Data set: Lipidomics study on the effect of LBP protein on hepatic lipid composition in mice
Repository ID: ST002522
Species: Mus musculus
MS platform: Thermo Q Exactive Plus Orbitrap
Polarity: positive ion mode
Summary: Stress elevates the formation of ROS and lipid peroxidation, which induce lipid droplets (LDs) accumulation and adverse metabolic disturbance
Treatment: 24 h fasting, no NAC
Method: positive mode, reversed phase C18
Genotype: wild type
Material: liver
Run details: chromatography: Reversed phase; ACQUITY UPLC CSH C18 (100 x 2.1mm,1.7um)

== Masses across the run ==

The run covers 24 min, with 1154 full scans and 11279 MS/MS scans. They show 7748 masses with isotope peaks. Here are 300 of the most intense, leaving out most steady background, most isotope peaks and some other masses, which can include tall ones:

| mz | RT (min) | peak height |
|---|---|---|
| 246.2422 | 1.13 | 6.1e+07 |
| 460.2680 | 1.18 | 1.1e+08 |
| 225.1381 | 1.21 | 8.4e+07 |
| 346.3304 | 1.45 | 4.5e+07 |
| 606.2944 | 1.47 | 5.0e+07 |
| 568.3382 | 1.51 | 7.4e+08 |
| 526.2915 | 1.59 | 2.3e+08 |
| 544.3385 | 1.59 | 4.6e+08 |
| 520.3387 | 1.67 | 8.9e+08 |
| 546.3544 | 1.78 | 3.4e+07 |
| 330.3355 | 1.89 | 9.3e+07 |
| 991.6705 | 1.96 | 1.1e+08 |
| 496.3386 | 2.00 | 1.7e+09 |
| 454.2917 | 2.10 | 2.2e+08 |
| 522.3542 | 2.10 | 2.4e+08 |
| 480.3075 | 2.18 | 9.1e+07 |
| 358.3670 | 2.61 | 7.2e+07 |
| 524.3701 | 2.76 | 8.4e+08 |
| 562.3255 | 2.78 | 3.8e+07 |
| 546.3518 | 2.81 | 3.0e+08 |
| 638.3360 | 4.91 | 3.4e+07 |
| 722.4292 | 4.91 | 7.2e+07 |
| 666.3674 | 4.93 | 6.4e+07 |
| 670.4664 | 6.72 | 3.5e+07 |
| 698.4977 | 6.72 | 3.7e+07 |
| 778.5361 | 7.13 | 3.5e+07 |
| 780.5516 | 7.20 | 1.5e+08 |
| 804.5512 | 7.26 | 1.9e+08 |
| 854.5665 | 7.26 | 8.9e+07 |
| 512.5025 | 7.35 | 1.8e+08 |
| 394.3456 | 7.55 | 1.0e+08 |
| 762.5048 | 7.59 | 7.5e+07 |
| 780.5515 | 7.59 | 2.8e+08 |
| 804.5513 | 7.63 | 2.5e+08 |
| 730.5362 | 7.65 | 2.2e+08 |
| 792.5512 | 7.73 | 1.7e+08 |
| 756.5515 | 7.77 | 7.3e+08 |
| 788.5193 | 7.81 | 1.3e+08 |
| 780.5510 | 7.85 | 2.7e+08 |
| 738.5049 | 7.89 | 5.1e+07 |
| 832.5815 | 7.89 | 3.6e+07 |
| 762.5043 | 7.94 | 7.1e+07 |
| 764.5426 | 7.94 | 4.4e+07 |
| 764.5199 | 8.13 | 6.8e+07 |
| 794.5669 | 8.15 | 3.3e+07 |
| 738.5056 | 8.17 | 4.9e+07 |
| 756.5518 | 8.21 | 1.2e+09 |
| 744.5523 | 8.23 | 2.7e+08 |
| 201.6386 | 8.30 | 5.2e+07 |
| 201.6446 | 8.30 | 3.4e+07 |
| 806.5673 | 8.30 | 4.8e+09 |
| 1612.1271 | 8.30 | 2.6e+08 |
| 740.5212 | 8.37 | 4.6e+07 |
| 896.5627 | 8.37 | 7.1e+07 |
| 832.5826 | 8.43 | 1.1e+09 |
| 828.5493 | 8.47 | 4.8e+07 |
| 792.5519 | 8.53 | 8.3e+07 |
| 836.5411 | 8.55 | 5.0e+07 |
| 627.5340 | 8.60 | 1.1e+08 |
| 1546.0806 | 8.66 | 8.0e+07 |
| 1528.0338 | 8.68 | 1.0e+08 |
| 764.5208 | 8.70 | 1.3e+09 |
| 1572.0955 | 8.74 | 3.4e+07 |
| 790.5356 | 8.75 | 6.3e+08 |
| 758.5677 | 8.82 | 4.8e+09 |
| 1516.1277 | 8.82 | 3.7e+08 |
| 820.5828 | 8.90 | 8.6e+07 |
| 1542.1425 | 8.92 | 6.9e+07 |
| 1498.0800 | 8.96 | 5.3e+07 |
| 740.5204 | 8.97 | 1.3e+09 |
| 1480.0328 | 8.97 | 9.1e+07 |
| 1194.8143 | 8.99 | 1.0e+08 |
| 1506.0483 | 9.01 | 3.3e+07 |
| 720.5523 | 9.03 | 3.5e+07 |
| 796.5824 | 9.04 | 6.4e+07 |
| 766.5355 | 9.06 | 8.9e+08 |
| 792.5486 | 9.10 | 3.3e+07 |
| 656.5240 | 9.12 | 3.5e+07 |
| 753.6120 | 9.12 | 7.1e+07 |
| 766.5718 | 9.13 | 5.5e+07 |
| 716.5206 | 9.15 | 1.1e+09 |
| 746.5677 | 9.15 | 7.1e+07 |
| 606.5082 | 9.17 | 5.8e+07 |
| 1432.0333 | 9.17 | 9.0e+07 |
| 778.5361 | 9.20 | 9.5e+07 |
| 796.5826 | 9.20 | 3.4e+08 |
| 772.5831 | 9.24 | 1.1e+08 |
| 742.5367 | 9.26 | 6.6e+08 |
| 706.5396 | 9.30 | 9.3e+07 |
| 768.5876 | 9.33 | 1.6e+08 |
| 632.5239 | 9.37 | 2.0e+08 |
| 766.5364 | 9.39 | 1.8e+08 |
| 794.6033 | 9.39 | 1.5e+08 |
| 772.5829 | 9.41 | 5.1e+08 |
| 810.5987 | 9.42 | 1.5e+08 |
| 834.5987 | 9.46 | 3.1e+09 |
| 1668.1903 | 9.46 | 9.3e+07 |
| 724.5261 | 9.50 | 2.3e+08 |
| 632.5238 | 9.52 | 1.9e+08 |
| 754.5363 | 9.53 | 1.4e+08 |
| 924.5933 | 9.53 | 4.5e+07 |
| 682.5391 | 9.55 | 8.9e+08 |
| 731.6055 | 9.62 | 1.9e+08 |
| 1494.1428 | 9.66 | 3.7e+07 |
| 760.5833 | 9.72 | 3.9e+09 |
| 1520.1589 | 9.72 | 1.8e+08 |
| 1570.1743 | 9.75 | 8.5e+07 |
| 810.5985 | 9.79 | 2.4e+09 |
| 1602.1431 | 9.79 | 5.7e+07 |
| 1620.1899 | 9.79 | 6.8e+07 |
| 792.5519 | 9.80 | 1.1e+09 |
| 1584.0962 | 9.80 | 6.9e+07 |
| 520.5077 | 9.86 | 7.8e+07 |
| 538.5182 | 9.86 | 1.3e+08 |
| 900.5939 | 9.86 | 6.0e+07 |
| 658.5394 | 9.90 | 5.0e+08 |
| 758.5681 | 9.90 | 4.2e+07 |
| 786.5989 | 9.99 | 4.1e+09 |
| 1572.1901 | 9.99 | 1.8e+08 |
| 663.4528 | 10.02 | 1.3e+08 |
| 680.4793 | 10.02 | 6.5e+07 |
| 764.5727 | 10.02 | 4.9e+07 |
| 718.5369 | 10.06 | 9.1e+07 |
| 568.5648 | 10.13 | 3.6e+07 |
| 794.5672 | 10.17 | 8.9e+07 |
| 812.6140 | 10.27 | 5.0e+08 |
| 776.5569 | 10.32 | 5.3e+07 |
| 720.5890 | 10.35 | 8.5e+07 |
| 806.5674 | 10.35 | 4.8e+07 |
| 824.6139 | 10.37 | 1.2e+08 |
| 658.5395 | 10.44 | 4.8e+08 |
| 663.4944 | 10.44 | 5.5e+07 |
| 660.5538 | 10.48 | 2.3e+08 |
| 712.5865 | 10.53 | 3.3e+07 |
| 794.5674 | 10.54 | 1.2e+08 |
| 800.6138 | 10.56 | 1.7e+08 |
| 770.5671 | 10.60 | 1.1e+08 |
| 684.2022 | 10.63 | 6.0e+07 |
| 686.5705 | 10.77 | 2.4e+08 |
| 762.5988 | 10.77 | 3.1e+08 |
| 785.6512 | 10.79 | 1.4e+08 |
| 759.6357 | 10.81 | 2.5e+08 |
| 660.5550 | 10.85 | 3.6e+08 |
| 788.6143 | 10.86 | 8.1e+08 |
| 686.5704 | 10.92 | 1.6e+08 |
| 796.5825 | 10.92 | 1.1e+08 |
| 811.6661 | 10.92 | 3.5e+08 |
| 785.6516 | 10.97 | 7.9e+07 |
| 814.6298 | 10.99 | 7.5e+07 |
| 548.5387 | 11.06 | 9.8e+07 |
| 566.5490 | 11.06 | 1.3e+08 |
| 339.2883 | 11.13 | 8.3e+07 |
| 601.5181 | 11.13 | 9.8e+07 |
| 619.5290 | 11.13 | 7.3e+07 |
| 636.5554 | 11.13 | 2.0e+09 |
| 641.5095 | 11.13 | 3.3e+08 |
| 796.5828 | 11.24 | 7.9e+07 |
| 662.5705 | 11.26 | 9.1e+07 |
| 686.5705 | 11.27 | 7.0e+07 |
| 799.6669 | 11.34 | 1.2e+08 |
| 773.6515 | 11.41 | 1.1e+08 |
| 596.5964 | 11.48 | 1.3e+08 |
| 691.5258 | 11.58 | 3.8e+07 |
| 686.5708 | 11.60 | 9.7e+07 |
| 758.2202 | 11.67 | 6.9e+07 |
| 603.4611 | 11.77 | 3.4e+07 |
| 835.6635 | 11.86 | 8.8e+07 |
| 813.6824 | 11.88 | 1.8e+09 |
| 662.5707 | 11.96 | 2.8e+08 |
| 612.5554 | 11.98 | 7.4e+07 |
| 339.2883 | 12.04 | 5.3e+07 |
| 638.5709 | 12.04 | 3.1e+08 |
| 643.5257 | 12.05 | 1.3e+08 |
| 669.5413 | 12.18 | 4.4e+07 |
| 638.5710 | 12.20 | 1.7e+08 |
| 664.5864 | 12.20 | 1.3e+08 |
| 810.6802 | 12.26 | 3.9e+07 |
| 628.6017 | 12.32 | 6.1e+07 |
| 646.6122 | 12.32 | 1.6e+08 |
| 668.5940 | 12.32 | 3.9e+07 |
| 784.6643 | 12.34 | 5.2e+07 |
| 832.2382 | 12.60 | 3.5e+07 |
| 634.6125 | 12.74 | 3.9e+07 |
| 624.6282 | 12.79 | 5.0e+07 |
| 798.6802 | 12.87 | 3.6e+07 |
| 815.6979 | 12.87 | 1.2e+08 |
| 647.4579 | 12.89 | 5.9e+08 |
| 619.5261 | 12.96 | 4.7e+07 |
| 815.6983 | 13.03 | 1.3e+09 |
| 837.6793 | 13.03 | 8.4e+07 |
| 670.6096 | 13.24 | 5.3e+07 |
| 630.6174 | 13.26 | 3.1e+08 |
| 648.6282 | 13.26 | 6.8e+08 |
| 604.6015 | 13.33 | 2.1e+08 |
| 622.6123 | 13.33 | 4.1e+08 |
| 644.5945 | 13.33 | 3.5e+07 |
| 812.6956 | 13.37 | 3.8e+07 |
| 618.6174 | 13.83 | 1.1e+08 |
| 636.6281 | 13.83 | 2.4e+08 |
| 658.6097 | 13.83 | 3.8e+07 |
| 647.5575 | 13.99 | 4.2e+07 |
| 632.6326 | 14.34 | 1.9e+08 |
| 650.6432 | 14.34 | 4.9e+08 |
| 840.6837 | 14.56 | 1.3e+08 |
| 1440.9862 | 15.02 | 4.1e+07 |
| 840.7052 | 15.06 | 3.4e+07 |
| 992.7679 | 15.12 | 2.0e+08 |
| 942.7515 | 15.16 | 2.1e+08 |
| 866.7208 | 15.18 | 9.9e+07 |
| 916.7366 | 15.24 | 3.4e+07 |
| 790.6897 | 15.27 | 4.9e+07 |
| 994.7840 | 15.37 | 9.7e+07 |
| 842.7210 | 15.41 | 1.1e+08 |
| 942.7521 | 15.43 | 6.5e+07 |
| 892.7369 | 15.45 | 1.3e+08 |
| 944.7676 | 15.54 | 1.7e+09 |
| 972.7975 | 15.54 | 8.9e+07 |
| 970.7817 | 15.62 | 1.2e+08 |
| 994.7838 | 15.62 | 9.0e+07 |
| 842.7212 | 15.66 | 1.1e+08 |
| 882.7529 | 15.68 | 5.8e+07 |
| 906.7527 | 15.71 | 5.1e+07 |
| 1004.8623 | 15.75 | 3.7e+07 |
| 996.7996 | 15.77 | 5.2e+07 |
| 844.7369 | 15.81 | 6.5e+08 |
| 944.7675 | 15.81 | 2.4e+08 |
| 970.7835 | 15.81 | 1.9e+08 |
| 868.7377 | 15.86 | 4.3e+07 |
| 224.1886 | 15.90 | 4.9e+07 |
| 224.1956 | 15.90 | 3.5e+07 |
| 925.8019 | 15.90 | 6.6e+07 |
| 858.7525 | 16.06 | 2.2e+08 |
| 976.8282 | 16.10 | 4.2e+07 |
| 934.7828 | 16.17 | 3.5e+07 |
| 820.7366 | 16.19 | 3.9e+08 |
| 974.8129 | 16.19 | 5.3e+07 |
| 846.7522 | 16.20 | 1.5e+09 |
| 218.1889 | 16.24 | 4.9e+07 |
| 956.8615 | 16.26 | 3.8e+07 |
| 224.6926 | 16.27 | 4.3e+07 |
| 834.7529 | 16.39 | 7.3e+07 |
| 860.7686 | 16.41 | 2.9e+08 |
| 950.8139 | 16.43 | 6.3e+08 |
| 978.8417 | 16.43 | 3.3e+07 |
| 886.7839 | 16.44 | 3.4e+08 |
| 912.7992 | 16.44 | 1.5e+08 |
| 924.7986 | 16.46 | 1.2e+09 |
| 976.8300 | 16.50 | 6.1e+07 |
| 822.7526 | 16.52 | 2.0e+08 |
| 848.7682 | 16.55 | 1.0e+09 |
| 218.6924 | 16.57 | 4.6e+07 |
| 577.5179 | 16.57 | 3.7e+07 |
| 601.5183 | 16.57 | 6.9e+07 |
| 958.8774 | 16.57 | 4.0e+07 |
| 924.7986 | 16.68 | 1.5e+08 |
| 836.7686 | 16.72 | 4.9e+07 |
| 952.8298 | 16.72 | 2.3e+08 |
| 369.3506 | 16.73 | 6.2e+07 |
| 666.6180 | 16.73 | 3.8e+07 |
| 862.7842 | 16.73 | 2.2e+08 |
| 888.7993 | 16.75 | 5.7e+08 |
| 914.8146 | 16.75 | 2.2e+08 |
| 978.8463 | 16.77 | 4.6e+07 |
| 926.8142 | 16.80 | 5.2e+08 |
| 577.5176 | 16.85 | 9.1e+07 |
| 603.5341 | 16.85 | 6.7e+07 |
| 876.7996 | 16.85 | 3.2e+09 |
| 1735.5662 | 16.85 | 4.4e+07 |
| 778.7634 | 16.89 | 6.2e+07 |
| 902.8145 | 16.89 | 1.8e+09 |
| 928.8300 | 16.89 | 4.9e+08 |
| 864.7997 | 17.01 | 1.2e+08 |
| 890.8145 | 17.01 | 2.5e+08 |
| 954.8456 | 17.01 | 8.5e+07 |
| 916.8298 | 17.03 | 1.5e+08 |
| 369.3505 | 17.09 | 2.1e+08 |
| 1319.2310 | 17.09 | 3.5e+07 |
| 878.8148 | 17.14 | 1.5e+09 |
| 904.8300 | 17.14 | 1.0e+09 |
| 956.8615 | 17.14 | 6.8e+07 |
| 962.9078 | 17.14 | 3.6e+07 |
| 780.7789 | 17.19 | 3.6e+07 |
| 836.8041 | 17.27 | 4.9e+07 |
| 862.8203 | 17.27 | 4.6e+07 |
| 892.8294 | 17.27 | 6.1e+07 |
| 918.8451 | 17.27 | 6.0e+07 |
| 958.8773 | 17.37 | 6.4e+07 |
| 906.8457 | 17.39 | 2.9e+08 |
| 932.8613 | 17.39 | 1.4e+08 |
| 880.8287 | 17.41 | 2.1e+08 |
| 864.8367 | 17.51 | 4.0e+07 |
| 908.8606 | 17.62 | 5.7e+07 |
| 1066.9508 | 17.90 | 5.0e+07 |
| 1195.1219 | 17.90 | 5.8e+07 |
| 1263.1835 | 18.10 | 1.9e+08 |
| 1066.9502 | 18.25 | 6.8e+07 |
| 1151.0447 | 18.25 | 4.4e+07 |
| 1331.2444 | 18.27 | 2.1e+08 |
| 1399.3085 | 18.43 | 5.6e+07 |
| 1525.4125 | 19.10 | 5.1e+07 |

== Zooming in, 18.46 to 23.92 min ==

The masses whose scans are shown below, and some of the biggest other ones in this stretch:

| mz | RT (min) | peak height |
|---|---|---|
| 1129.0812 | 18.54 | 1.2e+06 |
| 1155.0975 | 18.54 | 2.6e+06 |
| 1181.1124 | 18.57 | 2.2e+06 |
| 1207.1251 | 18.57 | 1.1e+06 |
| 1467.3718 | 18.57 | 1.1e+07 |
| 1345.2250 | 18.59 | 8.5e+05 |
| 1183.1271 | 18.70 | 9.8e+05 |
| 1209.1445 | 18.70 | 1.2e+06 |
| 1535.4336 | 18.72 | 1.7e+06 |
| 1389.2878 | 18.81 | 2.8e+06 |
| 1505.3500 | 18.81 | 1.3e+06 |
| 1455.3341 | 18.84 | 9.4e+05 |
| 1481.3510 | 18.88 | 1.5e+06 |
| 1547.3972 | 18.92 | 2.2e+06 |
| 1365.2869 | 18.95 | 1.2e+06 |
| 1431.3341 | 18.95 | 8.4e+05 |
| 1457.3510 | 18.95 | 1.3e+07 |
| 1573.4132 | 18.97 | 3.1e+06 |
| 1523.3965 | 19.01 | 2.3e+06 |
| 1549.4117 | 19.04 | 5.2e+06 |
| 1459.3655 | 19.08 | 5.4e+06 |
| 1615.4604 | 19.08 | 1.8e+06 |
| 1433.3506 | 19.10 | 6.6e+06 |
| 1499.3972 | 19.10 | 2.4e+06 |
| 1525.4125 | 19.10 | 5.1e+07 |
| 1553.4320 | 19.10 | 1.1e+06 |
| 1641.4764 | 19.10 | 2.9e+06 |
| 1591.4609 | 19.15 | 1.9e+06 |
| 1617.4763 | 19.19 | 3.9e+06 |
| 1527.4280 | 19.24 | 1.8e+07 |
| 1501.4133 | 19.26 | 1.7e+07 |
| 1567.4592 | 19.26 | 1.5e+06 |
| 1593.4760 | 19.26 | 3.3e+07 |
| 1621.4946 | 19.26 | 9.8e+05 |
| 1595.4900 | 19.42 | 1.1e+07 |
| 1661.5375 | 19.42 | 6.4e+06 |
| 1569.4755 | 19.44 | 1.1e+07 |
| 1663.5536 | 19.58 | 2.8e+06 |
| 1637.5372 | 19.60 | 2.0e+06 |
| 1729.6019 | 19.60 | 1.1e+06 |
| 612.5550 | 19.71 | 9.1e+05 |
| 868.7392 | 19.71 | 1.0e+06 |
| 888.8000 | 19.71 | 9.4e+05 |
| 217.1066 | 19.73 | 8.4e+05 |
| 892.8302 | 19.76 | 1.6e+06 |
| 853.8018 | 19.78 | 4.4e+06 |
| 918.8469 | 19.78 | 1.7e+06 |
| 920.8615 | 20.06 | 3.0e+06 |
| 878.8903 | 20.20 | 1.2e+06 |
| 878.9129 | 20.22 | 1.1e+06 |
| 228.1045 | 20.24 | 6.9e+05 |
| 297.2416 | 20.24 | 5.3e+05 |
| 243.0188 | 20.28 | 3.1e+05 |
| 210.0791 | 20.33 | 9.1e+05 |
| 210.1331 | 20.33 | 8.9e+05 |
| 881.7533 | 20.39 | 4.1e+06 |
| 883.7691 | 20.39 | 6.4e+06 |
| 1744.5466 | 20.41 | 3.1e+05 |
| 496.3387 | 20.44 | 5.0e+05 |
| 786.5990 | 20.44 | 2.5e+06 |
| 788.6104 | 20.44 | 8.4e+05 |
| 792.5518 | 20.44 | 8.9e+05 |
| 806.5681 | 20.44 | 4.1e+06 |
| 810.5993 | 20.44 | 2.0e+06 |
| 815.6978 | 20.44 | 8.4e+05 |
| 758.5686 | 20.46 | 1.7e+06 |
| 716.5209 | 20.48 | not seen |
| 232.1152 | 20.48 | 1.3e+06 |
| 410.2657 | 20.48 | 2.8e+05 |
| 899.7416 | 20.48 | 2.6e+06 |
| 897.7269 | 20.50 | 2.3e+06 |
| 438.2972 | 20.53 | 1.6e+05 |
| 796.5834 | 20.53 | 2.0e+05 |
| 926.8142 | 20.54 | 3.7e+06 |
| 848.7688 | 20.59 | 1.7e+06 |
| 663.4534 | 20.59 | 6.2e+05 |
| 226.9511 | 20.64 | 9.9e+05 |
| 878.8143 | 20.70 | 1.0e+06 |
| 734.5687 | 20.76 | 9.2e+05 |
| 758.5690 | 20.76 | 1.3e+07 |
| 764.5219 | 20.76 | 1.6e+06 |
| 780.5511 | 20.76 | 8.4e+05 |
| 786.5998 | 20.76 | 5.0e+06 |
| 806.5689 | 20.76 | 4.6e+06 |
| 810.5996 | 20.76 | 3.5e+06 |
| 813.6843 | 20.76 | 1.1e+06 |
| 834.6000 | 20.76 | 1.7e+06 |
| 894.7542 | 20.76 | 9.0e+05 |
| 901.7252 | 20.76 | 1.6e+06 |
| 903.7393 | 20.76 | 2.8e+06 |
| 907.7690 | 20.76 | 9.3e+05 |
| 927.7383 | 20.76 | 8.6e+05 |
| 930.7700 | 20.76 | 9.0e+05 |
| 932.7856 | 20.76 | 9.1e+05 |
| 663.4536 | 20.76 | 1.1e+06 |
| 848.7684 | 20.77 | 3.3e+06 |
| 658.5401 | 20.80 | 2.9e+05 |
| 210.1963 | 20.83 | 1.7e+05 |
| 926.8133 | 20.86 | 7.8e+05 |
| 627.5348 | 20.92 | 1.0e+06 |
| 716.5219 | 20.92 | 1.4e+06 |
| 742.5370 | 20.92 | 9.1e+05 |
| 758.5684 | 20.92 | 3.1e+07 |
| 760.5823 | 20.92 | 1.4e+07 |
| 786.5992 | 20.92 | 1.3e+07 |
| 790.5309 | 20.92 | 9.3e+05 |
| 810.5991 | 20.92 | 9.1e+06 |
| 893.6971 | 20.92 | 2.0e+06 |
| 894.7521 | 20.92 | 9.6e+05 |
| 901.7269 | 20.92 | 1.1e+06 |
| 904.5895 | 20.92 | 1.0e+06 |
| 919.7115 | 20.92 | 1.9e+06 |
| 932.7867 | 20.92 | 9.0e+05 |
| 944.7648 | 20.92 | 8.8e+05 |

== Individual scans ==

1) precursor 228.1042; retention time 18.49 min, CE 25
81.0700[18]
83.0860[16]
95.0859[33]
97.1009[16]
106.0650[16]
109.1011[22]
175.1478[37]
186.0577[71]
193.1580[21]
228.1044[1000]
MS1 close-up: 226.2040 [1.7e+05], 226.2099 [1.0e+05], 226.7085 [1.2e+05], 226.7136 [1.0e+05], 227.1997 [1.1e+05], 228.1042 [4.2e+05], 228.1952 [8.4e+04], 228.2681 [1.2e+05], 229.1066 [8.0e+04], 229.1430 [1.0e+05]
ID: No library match. No formula scored well. Mass differences fit C3H6 to 186.0577. Small ions: 109.1011 C8H13+, 106.0650 C7H8N+, 97.1009 C7H13+, 95.0859 C7H11+, 83.0860 C6H11+, 81.0700 C6H9+.

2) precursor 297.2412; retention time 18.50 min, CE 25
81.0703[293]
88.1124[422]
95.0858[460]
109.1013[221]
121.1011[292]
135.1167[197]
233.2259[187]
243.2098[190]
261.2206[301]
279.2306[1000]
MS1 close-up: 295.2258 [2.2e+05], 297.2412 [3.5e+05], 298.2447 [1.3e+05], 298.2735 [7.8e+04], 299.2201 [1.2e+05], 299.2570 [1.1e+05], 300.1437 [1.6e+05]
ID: The ion is C18H33O3+. Confidence 1.00.
Assigned peaks: 261.2206 = C18H29O+ (loss of 2 H2O) | 233.2259 = C17H29+ (loss of CH2O2 + H2O) | 135.1167 = C10H15+ | 121.1011 = C9H13+ | 109.1013 = C8H13+ | 95.0858 = C7H11+ | 81.0703 = C6H9+

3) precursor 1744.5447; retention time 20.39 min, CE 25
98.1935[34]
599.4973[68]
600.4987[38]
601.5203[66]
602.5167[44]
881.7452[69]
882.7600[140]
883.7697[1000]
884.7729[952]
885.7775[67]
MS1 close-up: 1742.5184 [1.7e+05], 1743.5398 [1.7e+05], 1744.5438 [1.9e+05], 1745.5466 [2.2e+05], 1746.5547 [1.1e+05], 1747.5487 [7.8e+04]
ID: Best ion formula, uncertain: C110H208NaO12+. This ion alone may not settle the call. Much of the strong signal is not assigned to this ion.

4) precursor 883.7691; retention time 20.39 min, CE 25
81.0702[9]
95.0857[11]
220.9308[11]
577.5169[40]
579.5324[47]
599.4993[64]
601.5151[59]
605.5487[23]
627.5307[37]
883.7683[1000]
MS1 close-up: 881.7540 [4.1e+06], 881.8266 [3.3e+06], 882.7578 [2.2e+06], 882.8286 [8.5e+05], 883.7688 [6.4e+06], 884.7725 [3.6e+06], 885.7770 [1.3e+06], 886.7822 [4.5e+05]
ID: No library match. No formula scored well. Small ions: 95.0857 C7H11+, 81.0702 C6H9+.

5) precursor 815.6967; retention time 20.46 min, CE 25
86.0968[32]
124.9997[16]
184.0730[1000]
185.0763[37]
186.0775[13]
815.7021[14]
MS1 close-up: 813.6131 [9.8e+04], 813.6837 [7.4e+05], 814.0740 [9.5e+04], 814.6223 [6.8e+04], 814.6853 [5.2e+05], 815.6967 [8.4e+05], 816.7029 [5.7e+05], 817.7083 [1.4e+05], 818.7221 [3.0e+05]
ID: Lipid: SM 42:1;O2 (C47H95N2O6P, [M+H]+). Only the total of carbons and double bonds is known.
Assigned peaks: 815.7021 = precursor | 184.0730 = C5H15NO4P+

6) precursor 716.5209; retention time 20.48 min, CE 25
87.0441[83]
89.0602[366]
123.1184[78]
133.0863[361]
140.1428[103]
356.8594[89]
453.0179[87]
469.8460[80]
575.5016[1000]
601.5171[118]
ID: PE 34:2, C39H74NO8P, [M+H]+; phosphatidylethanolamine by its class-specific fragments.
Assigned peaks: 575.5016 = C37H67O4+ | 140.1428 = C9H18N+ | 87.0441 = C4H7O2+

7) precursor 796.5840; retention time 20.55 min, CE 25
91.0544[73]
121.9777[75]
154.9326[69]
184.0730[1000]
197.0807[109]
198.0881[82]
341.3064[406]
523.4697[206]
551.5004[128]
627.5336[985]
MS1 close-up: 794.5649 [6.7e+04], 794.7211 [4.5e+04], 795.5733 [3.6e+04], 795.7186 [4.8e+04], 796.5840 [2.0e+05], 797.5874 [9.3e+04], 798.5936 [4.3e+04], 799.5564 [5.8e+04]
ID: Best ion formula, uncertain: C45H83NO8P+. Confidence 0.80. Class: Glycerophospholipids.
Assigned peaks: 627.5336 = C41H71O4+ | 341.3064 = C21H41O3+ | 197.0807 = C10H13O4+ | 184.0730 = C5H15NO4P+ | 91.0544 = C7H7+

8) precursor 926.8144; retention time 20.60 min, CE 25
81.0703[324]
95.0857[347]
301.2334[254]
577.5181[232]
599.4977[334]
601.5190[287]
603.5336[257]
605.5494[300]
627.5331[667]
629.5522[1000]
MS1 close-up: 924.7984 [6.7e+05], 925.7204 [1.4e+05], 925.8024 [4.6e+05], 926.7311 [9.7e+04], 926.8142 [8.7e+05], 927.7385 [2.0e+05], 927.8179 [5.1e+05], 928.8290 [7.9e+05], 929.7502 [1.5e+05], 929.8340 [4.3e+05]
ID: Lipid: TG 56:5 (C59H104O6, [M+NH4]+).
Assigned peaks: 629.5522 = C41H73O4+ | 627.5331 = C41H71O4+ | 605.5494 = C39H73O4+ | 603.5336 = C39H71O4+ | 601.5190 = C39H69O4+ | 577.5181 = C37H69O4+ | 95.0857 = C7H11+ | 81.0703 = C6H9+

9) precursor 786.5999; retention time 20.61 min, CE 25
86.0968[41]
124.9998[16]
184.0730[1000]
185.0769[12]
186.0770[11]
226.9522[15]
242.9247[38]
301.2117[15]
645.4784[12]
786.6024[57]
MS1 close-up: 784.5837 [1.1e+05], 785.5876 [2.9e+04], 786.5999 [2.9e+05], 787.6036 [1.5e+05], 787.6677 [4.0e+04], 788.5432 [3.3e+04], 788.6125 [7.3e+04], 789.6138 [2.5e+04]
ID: PC 36:2, C44H84NO8P, [M+H]+; phosphatidylcholine by its class-specific fragments.
Assigned peaks: 786.6024 = precursor | 184.0730 = C5H15NO4P+ | 86.0968 = C5H12N+

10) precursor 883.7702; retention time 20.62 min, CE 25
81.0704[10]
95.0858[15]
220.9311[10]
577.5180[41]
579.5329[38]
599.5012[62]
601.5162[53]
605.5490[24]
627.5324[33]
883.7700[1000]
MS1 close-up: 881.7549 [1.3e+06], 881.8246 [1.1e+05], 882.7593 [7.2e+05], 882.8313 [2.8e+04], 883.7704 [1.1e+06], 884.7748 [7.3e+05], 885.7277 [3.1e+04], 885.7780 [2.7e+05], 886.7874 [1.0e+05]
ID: Likely formula C55H104O6 ([M+Na]+, ion C55H104NaO6+). Confidence 0.97. Class: Glycerolipids.
Assigned peaks: 883.7700 = precursor | 627.5324 = C39H72NaO4+ | 601.5162 = C37H70NaO4+ | 599.5012 = C37H68NaO4+ | 95.0858 = C7H11+ | 81.0704 = C6H9+

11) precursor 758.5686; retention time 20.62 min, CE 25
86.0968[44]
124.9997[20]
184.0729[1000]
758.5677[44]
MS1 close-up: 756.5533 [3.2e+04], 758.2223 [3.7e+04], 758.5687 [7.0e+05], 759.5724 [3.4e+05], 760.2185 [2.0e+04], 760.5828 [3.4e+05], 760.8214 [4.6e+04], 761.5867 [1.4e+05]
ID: [M+H]+ of PC 34:2, C42H80NO8P. Confidence 0.99.
Assigned peaks: 758.5677 = precursor | 184.0729 = C5H15NO4P+ | 86.0968 = C5H12N+

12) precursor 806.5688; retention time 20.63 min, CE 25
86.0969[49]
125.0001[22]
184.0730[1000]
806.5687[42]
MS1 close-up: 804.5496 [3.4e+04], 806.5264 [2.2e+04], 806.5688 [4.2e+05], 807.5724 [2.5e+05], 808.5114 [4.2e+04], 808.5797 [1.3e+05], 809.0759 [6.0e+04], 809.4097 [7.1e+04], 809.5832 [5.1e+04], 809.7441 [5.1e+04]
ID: [M+H]+ of PC 38:6, C46H80NO8P. Confidence 0.97.
Assigned peaks: 806.5687 = precursor | 184.0730 = C5H15NO4P+ | 86.0969 = C5H12N+

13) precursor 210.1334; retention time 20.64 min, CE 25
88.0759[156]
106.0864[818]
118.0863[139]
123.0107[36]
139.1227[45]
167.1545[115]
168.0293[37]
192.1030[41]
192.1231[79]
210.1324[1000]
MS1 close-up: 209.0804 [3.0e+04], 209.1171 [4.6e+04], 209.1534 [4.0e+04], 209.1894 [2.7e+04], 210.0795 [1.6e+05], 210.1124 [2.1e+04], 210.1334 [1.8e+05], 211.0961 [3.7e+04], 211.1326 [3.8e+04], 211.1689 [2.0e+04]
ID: [M+H]+ of C8H19NO5; best candidate, uncertain: bis-tris, OCCN(CCO)C(CO)(CO)CO. Confidence 0.62. Class: Organonitrogen compounds. The spectrum may be mixed.
Assigned peaks: 210.1324 = precursor | 192.1231 = C8H18NO4+ (loss of H2O) | 118.0863 = C5H12NO2+ (loss of C3H8O3) | 106.0864 = C4H12NO2+ | 88.0759 = C4H10NO+
Ranked candidates for C8H19NO5 [M+H]+: bis-tris, OCCN(CCO)C(CO)(CO)CO, p=62% | none of these, p=38%

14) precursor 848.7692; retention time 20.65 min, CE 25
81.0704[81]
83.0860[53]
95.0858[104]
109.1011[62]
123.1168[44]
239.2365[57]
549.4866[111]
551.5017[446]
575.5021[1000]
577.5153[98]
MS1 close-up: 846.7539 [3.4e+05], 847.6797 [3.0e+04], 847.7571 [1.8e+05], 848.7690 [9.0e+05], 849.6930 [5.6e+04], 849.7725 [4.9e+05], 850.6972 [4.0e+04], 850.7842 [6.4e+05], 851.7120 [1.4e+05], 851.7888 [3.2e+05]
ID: [M+NH4]+ of TG 50:2, C53H98O6 (rule-based lipid annotation). Sum composition; the individual chains are not resolved.
Assigned peaks: 575.5021 = C37H67O4+ | 551.5017 = C35H67O4+ | 549.4866 = C35H65O4+ | 239.2365 = C16H31O+ | 123.1168 = C9H15+ | 109.1011 = C8H13+ | 95.0858 = C7H11+ | 83.0860 = C6H11+ | 81.0704 = C6H9+

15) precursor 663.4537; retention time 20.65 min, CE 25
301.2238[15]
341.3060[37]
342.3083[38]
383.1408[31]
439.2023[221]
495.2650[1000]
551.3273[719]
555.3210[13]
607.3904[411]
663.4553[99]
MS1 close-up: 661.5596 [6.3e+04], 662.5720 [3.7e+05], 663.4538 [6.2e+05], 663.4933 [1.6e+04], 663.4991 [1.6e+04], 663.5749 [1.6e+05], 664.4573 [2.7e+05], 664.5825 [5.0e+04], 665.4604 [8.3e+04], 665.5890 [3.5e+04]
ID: Level 2: Tris(2,4-di-tert-butylphenyl)phosphate | C42H63O4P | [M+H]+ | CC(C)(C)c1ccc(OP(=O)(Oc2ccc(C(C)(C)C)cc2C(C)(C)C)Oc2ccc(C(C)(C)C)cc2C(C)(C)C)c(C(C)(C)C)c1 Regioisomers cannot be ruled out by MS2. Class: Organic acids and derivatives / Organic phosphoric acids and derivatives.
Assigned peaks: 663.4553 = precursor | 607.3904 = C38H56O4P+ (loss of C4H8) | 551.3273 = C34H48O4P+ | 495.2650 = C30H40O4P+ | 439.2023 = C26H32O4P+ | 383.1408 = C22H24O4P+

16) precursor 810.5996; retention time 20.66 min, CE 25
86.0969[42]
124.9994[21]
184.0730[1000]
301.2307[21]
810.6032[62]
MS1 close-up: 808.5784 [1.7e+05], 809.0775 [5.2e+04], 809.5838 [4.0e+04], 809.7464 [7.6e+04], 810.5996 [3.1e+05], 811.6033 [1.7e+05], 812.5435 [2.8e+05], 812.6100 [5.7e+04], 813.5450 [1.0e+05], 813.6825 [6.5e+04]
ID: Likely formula C46H84NO8P ([M+H]+, ion C46H85NO8P+). Confidence 1.00. Class: Glycerophospholipids.
Assigned peaks: 810.6032 = precursor | 184.0730 = C5H15NO4P+ | 86.0969 = C5H12N+

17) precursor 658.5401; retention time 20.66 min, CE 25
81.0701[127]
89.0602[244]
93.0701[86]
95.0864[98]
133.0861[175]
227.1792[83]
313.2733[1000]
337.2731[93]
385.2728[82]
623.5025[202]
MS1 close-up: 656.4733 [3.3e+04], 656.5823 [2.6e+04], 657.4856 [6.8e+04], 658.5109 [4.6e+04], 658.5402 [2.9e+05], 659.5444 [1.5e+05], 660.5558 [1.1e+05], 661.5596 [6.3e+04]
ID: Likely formula C41H68O5 ([M+NH4]+, ion C41H72NO5+). Confidence 0.96. Class: Glycerolipids.
Assigned peaks: 623.5025 = C41H67O4+ (loss of H2O + NH3) | 385.2728 = C25H37O3+ | 337.2731 = C21H37O3+ | 313.2733 = C19H37O3+ | 227.1792 = C17H23+ | 95.0864 = C7H11+ | 93.0701 = C7H9+ | 81.0701 = C6H9+

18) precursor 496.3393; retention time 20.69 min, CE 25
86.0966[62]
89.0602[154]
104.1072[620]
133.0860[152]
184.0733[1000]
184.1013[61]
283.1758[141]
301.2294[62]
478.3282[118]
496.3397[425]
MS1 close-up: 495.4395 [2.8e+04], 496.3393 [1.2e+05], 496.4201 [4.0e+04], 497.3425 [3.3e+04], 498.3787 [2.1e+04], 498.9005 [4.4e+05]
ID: [M+H]+ of LPC 16:0, C24H50NO7P (rule-based lipid annotation).
Assigned peaks: 496.3397 = precursor | 478.3282 = C24H49NO6P+ (loss of H2O) | 184.0733 = C5H15NO4P+ | 104.1072 = C5H14NO+ | 86.0966 = C5H12N+

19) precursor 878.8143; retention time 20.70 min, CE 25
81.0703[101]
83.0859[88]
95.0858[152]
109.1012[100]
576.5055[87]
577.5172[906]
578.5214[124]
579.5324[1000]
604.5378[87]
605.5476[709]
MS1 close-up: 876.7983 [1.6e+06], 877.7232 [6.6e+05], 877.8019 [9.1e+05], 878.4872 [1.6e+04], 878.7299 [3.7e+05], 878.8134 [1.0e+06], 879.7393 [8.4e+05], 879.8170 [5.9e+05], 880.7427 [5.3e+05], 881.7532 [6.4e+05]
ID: Level 3: TG 52:1 | C55H104O6 | [M+NH4]+.
Assigned peaks: 109.1012 = C8H13+ | 95.0858 = C7H11+ | 83.0859 = C6H11+ | 81.0703 = C6H9+

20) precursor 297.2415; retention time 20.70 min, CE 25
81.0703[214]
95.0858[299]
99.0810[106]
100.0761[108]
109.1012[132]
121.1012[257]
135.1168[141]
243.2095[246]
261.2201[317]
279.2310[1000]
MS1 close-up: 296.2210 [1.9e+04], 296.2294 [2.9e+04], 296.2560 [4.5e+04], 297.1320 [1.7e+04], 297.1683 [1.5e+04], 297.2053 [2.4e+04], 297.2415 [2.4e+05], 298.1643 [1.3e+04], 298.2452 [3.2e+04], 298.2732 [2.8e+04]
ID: The ion is C18H33O3+. Confidence 1.00.
Assigned peaks: 279.2310 = C18H31O2+ (loss of H2O) | 135.1168 = C10H15+ | 121.1012 = C9H13+ | 109.1012 = C8H13+ | 99.0810 = C6H11O+ | 95.0858 = C7H11+ | 81.0703 = C6H9+

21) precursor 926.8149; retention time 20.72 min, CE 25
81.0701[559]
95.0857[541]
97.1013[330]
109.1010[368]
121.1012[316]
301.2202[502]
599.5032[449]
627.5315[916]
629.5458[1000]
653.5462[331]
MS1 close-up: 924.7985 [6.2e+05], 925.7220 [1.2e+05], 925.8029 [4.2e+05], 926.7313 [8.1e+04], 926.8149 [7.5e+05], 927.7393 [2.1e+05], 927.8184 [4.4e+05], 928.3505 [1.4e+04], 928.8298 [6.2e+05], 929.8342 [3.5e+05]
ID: Level 3: TG 56:5 | C59H104O6 | [M+NH4]+.
Assigned peaks: 599.5032 = C39H67O4+ | 121.1012 = C9H13+ | 109.1010 = C8H13+ | 97.1013 = C7H13+ | 95.0857 = C7H11+ | 81.0701 = C6H9+

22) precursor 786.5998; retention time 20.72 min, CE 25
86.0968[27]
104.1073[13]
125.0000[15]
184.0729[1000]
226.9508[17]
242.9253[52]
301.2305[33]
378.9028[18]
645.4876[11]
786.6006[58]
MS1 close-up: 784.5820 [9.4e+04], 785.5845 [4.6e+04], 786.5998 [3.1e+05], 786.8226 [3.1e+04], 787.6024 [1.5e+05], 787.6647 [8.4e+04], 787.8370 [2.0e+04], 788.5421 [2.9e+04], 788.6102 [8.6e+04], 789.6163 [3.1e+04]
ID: phosphatidylcholine; PC 36:2; C44H84NO8P; [M+H]+. Only the total of carbons and double bonds is known.
Assigned peaks: 786.6006 = precursor | 184.0729 = C5H15NO4P+

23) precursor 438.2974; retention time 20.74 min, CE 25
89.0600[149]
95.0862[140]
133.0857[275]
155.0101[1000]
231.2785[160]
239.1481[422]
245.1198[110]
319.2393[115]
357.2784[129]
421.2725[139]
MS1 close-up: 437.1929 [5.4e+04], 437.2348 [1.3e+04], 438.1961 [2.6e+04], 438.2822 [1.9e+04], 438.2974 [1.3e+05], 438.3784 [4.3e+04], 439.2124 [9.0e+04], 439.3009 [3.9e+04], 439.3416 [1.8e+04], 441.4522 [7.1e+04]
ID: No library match. No formula scored well. Mass differences fit NH3 to 421.2725. Small ions: 95.0862 C7H11+, 89.0600 C4H9O2+.

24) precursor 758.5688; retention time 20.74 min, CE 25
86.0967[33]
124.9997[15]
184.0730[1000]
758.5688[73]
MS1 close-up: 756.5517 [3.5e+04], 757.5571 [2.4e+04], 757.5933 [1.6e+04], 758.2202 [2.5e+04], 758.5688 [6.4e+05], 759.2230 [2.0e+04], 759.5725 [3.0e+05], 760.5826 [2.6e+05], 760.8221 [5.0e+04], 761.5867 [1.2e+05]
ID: [M+H]+ of PC 34:2, C42H80NO8P. Confidence 0.99.
Assigned peaks: 758.5688 = precursor | 184.0730 = C5H15NO4P+

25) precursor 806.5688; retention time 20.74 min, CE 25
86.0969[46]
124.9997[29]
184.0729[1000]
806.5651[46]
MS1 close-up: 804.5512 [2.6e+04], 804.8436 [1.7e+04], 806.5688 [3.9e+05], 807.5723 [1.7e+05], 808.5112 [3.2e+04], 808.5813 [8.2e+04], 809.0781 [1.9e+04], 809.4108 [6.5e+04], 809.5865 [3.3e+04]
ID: [M+H]+ of PC 38:6, C46H80NO8P. Confidence 0.97.
Assigned peaks: 806.5651 = precursor | 184.0729 = C5H15NO4P+ | 86.0969 = C5H12N+

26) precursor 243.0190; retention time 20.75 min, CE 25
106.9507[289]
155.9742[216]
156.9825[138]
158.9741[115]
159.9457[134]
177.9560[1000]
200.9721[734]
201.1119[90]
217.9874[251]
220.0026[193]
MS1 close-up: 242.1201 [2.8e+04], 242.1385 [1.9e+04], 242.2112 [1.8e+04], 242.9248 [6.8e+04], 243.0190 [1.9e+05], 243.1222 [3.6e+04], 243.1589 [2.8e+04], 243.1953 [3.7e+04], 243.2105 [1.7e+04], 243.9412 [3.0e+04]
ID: Reads as inorganic or metal-containing ion. Confidence 0.80. The spectrum may be mixed.

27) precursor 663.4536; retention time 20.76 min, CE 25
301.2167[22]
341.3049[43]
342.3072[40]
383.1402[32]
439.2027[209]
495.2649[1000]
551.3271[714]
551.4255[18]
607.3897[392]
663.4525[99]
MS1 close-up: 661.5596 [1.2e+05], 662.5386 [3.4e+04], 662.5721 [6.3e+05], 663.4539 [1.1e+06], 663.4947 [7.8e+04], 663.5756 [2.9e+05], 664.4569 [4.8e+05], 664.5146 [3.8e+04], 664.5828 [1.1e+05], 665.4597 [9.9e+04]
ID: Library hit: Tris(2,4-di-tert-butylphenyl)phosphate; C42H63O4P; [M+H]+; CC(C)(C)c1ccc(OP(=O)(Oc2ccc(C(C)(C)C)cc2C(C)(C)C)Oc2ccc(C(C)(C)C)cc2C(C)(C)C)c(C(C)(C)C)c1. Compound class: Organic acids and derivatives > Organic phosphoric acids and derivatives.
Assigned peaks: 663.4525 = precursor | 607.3897 = C38H56O4P+ (loss of C4H8) | 551.3271 = C34H48O4P+ | 495.2649 = C30H40O4P+ | 439.2027 = C26H32O4P+ | 383.1402 = C22H24O4P+

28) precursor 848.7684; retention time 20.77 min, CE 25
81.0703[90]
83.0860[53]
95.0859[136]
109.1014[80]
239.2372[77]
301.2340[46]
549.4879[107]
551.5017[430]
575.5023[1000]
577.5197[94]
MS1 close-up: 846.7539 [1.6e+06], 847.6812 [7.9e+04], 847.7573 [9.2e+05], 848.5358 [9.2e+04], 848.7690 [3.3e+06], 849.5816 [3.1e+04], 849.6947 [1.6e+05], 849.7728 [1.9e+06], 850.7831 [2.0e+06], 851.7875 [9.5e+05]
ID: Level 3: TG 50:2 | C53H98O6 | [M+NH4]+. Sum composition; the individual chains are not resolved.
Assigned peaks: 577.5197 = C37H69O4+ | 575.5023 = C37H67O4+ | 551.5017 = C35H67O4+ | 549.4879 = C35H65O4+ | 239.2372 = C16H31O+ | 109.1014 = C8H13+ | 95.0859 = C7H11+ | 83.0860 = C6H11+ | 81.0703 = C6H9+

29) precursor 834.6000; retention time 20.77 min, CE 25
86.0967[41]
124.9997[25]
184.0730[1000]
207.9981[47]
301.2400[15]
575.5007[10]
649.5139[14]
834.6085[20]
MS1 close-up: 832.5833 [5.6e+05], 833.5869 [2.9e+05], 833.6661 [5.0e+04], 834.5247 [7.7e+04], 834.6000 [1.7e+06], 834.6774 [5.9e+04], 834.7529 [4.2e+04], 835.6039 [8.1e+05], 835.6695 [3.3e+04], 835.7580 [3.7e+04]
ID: Level 3: PC 40:6 | C48H84NO8P | [M+H]+. Sum composition; the individual chains are not resolved.
Assigned peaks: 834.6085 = precursor | 184.0730 = C5H15NO4P+ | 86.0967 = C5H12N+

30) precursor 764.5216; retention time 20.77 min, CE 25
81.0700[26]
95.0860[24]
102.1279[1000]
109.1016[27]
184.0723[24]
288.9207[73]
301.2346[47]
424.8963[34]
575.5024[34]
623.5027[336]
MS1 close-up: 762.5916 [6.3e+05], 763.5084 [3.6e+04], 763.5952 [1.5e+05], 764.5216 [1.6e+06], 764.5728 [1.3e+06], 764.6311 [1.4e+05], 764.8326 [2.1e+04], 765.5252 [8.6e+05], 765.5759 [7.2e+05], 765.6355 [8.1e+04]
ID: Fragments are those of a phosphatidylethanolamine. Mass fits PE 38:6, C43H74NO8P, as [M+H]+. Sum composition; the individual chains are not resolved.
Assigned peaks: 102.1279 = C6H16N+

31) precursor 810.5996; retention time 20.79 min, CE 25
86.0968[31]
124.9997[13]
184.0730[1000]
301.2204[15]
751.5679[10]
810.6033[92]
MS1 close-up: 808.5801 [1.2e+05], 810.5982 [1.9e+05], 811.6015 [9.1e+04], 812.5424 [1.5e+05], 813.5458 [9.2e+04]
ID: phosphatidylcholine; PC 38:4; C46H84NO8P; [M+H]+.
Assigned peaks: 810.6033 = precursor | 184.0730 = C5H15NO4P+

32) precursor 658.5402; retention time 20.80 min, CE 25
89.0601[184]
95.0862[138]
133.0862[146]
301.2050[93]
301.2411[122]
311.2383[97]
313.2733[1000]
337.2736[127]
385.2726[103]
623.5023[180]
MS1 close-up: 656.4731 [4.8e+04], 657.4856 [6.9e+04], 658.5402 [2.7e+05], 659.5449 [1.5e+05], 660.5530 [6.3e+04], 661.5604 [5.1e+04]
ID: Likely formula C41H68O5 ([M+NH4]+, ion C41H72NO5+). Confidence 0.93. Class: Glycerolipids.
Assigned peaks: 623.5023 = C41H67O4+ (loss of H2O + NH3) | 385.2726 = C25H37O3+ | 337.2736 = C21H37O3+ | 313.2733 = C19H37O3+ | 311.2383 = C22H31O+ | 301.2411 = C20H31NO+• | 95.0862 = C7H11+

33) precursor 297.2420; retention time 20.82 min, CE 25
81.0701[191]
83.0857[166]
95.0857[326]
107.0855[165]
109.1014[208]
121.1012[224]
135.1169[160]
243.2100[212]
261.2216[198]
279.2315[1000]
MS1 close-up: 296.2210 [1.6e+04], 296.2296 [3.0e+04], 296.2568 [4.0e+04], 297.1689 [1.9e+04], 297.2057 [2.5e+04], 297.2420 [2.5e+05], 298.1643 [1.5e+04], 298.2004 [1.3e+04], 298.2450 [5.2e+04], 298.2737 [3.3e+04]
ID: The ion is C18H33O3+. Confidence 1.00.
Assigned peaks: 279.2315 = C18H31O2+ (loss of H2O) | 261.2216 = C18H29O+ (loss of 2 H2O) | 243.2100 = C18H27+ (loss of 3 H2O) | 135.1169 = C10H15+ | 121.1012 = C9H13+ | 109.1014 = C8H13+ | 107.0855 = C8H11+ | 95.0857 = C7H11+ | 83.0857 = C6H11+ | 81.0701 = C6H9+

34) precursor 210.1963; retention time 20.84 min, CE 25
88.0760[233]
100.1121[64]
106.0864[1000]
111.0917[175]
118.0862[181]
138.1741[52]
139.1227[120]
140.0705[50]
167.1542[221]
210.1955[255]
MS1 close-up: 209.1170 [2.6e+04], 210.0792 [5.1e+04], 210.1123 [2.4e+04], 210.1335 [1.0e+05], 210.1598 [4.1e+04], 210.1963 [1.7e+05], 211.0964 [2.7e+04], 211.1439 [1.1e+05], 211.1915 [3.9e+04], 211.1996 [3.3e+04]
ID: Best ion formula, uncertain: C12H24N3+. This spectrum alone may not be enough to confirm it. The spectrum may be mixed.

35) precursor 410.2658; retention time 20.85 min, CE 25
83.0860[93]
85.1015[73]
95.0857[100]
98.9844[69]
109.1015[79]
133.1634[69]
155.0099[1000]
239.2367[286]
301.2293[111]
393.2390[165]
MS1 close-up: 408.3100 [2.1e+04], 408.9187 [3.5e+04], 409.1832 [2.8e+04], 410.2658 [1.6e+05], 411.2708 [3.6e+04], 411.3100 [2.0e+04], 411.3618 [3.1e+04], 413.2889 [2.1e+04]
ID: The ion is best explained as C19H41NO6P+.
Assigned peaks: 393.2390 = C19H38O6P+ (loss of NH3) | 239.2367 = C16H31O+ | 155.0099 = C3H8O5P+ | 109.1015 = C8H13+ | 98.9844 = H4O4P+ | 95.0857 = C7H11+ | 85.1015 = C6H13+ | 83.0860 = C6H11+

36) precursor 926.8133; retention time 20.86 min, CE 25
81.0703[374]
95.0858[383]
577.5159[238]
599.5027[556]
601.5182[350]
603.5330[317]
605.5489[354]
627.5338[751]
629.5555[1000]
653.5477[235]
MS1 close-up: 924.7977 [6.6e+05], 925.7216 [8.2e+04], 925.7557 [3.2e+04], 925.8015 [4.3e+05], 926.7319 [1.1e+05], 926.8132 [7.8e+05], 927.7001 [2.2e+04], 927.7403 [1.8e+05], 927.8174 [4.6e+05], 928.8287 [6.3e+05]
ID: Lipid: TG 56:5 (C59H104O6, [M+NH4]+). Only the total of carbons and double bonds is known.
Assigned peaks: 627.5338 = C41H71O4+ | 605.5489 = C39H73O4+ | 603.5330 = C39H71O4+ | 601.5182 = C39H69O4+ | 599.5027 = C39H67O4+ | 95.0858 = C7H11+ | 81.0703 = C6H9+

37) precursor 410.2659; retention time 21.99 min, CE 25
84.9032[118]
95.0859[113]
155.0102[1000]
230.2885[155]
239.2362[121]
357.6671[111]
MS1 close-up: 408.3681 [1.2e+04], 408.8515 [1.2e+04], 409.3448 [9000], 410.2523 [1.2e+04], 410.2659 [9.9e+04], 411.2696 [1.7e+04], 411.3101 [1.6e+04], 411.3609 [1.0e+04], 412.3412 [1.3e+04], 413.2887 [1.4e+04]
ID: Best ion formula, uncertain: C19H41NO6P+. Confidence 0.72.
Assigned peaks: 155.0102 = C3H8O5P+ | 95.0859 = C7H11+
Ranked candidates for C19H37O6P [M+NH4]+: CPA(16:0/0:0), CCCCCCCCCCCCCCCC(=O)OCC1COP(=O)(O)O1, p=49% | none of these, p=51%

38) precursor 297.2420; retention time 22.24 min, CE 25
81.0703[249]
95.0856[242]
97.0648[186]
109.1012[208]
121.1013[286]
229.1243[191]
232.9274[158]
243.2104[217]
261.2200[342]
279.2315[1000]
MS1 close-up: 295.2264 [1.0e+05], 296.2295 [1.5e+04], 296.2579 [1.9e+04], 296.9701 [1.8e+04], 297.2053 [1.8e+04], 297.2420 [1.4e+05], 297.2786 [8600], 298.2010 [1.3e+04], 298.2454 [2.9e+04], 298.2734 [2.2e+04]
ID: The ion is C18H33O3+. Confidence 1.00.
Assigned peaks: 279.2315 = C18H31O2+ (loss of H2O) | 243.2104 = C18H27+ (loss of 3 H2O) | 121.1013 = C9H13+ | 109.1012 = C8H13+ | 97.0648 = C6H9O+ | 95.0856 = C7H11+ | 81.0703 = C6H9+

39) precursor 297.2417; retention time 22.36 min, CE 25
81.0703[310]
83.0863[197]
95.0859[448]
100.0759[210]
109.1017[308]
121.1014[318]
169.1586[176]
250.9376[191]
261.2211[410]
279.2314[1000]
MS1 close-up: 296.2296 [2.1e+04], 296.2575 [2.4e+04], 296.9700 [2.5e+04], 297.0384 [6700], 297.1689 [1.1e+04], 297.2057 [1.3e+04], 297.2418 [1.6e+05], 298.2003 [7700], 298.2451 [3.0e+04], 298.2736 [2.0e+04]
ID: The ion is C18H33O3+. Confidence 1.00.
Assigned peaks: 279.2314 = C18H31O2+ (loss of H2O) | 261.2211 = C18H29O+ (loss of 2 H2O) | 169.1586 = C11H21O+ | 121.1014 = C9H13+ | 109.1017 = C8H13+ | 95.0859 = C7H11+ | 83.0863 = C6H11+ | 81.0703 = C6H9+

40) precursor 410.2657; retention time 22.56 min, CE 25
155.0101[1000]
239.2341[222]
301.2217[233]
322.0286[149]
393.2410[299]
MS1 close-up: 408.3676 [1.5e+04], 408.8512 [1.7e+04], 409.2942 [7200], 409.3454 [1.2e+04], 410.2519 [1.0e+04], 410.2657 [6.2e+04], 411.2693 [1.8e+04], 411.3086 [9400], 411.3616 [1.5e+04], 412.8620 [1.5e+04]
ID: Tentatively CPA(16:0/0:0), CCCCCCCCCCCCCCCC(=O)OCC1COP(=O)(O)O1 or a related isomer (C19H37O6P, [M+NH4]+). Confidence 0.52.
Assigned peaks: 393.2410 = C19H38O6P+ (loss of NH3) | 155.0101 = C3H8O5P+
Ranked candidates for C19H37O6P [M+NH4]+: CPA(16:0/0:0), CCCCCCCCCCCCCCCC(=O)OCC1COP(=O)(O)O1, p=36% | none of these, p=64%

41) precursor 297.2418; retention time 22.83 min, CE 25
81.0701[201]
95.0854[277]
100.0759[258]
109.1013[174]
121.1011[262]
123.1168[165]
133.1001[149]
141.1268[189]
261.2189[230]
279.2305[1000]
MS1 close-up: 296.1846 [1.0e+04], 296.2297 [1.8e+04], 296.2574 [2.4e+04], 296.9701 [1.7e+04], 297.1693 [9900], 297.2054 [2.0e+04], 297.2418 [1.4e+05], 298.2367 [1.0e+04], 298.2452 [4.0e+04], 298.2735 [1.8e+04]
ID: The ion is C18H33O3+.

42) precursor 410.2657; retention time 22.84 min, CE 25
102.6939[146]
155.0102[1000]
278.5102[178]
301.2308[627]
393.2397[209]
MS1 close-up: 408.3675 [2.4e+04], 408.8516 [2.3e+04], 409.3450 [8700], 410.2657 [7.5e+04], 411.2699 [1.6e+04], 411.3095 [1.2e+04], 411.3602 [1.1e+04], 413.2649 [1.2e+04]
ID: Tentatively CPA(16:0/0:0), CCCCCCCCCCCCCCCC(=O)OCC1COP(=O)(O)O1 or a related isomer (C19H37O6P, [M+NH4]+). This scan alone may not settle the call. Confidence 0.62.
Assigned peaks: 393.2397 = C19H38O6P+ (loss of NH3) | 155.0102 = C3H8O5P+

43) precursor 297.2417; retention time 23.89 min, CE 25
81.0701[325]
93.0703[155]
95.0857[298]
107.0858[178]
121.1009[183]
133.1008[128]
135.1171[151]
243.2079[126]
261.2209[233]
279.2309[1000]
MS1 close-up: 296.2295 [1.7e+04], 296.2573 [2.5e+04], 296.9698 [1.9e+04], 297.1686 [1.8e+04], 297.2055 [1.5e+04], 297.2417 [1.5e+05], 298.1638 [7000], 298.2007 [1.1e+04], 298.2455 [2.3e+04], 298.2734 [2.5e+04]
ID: The ion is C18H33O3+. Confidence 1.00.
Assigned peaks: 261.2209 = C18H29O+ (loss of 2 H2O) | 135.1171 = C10H15+ | 133.1008 = C10H13+ | 121.1009 = C9H13+ | 107.0858 = C8H11+ | 95.0857 = C7H11+ | 93.0703 = C7H9+ | 81.0701 = C6H9+

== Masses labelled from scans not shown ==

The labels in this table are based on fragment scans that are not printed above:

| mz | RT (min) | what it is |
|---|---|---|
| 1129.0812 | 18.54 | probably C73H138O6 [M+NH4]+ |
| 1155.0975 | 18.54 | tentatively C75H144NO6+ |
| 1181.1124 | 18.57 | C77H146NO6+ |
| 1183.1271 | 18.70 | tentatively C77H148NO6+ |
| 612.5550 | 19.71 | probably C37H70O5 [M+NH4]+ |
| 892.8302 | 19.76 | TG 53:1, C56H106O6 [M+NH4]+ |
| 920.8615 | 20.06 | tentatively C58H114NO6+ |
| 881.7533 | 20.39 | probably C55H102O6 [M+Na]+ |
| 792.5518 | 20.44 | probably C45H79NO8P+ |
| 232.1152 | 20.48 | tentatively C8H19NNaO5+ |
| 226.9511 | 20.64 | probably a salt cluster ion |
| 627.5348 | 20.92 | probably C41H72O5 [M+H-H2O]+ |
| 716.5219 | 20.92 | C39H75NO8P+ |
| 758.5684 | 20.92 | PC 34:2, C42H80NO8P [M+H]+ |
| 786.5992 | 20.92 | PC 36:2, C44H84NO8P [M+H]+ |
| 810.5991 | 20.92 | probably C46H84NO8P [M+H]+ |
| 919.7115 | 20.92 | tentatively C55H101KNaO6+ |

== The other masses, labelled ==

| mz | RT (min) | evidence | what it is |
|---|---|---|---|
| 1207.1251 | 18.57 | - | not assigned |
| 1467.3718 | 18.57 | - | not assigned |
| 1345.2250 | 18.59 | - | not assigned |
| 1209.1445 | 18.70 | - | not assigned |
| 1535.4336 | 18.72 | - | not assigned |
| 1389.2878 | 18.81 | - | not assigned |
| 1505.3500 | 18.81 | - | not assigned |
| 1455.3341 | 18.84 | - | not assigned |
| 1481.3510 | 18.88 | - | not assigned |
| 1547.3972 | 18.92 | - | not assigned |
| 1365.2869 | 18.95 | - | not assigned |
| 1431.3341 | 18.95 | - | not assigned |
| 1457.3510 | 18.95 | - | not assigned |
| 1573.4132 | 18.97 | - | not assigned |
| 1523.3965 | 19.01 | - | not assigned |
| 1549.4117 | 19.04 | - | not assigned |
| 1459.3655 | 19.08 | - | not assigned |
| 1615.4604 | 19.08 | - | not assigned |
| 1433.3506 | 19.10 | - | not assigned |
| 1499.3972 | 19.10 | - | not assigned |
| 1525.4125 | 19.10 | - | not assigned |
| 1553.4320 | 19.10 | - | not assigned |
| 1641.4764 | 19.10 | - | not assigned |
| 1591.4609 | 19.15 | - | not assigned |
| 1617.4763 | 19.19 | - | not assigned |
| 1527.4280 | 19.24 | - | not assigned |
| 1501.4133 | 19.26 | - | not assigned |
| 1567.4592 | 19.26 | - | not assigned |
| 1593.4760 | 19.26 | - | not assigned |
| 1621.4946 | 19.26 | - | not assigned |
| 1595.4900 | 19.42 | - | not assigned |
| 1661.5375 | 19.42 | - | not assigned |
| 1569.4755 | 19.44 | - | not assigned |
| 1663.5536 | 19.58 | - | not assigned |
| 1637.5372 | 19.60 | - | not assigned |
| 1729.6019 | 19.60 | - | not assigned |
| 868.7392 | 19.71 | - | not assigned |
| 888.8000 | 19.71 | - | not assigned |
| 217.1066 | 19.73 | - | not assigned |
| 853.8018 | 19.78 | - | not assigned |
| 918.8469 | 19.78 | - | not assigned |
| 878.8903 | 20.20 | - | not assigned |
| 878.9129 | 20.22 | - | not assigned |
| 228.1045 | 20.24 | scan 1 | not assigned |
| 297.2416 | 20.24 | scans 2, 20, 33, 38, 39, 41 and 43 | C18H33O3+ |
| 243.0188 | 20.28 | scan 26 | probably an inorganic or metal-containing ion |
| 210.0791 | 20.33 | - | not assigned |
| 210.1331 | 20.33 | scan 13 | tentatively bis-tris, C8H19NO5 [M+H]+ (the spectrum may be mixed), usually a lab contaminant |
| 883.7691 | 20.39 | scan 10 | probably C55H104O6 [M+Na]+ |
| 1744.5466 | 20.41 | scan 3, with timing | probably [2M+Na]+ of the molecule that gives 883.7691 (C55H104O6) |
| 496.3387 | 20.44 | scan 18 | LPC 16:0, C24H50NO7P [M+H]+ |
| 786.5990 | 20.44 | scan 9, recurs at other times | PC 36:2, C44H84NO8P [M+H]+ (perhaps background, or a peak's tail) |
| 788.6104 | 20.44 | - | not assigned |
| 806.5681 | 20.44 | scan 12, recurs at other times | PC 38:6, C46H80NO8P [M+H]+ (perhaps background, or a peak's tail) |
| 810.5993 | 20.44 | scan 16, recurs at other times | probably C46H84NO8P [M+H]+ (perhaps background, or a peak's tail) |
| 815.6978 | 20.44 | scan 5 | SM 42:1;O2, C47H95N2O6P [M+H]+ |
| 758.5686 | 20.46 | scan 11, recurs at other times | PC 34:2, C42H80NO8P [M+H]+ (perhaps background, or a peak's tail) |
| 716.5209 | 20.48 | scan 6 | PE 34:2, C39H74NO8P [M+H]+ (not in the survey scan, so doubtful) |
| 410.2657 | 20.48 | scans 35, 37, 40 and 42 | tentatively CPA(16:0/0:0) or an isomer, C19H37O6P [M+NH4]+ |
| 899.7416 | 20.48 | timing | probably [M+K]+ of the molecule that gives 883.7691 (C55H104O6) |
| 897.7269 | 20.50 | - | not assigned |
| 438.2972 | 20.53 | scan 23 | not assigned |
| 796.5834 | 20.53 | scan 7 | tentatively C45H83NO8P+ |
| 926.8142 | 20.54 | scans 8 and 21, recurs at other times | TG 56:5, C59H104O6 [M+NH4]+ (perhaps background, or a peak's tail) |
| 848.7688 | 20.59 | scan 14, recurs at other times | TG 50:2, C53H98O6 [M+NH4]+ (perhaps background, or a peak's tail) |
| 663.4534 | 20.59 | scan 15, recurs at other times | putatively Tris(2,4-di-tert-butylphenyl)phosphate, C42H63O4P [M+H]+, usually a lab contaminant (perhaps background, or a peak's tail) |
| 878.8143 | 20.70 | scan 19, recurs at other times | TG 52:1, C55H104O6 [M+NH4]+ (perhaps background, or a peak's tail) |
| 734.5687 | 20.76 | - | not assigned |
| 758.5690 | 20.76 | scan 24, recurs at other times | PC 34:2, C42H80NO8P [M+H]+ (perhaps background, or a peak's tail) |
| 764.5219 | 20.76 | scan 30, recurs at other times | PE 38:6, C43H74NO8P [M+H]+ (perhaps background, or a peak's tail) |
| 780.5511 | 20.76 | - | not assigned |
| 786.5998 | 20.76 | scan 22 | PC 36:2, C44H84NO8P [M+H]+ |
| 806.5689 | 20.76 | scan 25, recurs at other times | PC 38:6, C46H80NO8P [M+H]+ (perhaps background, or a peak's tail) |
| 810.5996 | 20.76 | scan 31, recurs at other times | PC 38:4, C46H84NO8P [M+H]+ (perhaps background, or a peak's tail) |
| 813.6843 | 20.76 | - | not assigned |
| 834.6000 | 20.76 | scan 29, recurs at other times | PC 40:6, C48H84NO8P [M+H]+ (perhaps background, or a peak's tail) |
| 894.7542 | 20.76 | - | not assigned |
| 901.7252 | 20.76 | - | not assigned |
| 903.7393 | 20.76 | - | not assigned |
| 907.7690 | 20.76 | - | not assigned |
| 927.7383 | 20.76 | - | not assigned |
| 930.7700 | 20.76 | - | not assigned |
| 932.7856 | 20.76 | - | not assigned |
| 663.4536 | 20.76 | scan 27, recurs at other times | putatively Tris(2,4-di-tert-butylphenyl)phosphate, C42H63O4P [M+H]+, usually a lab contaminant (perhaps background, or a peak's tail) |
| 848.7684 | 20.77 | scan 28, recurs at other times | TG 50:2, C53H98O6 [M+NH4]+ (perhaps background, or a peak's tail) |
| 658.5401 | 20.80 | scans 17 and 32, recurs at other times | probably C41H68O5 [M+NH4]+ (perhaps background, or a peak's tail) |
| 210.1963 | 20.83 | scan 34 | tentatively C12H24N3+ (the spectrum may be mixed) |
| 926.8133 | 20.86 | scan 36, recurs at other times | TG 56:5, C59H104O6 [M+NH4]+ (perhaps background, or a peak's tail) |
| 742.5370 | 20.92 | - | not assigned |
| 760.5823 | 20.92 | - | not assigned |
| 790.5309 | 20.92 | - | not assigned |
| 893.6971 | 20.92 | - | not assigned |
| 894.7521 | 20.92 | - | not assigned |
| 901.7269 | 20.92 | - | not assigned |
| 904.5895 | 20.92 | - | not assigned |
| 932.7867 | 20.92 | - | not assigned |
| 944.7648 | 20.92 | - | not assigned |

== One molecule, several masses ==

- At 20.39 min, 3 masses probably come from one molecule, C55H104O6: 883.7691 [M+Na]+, 899.7416 [M+K]+ and 1744.5466 [2M+Na]+.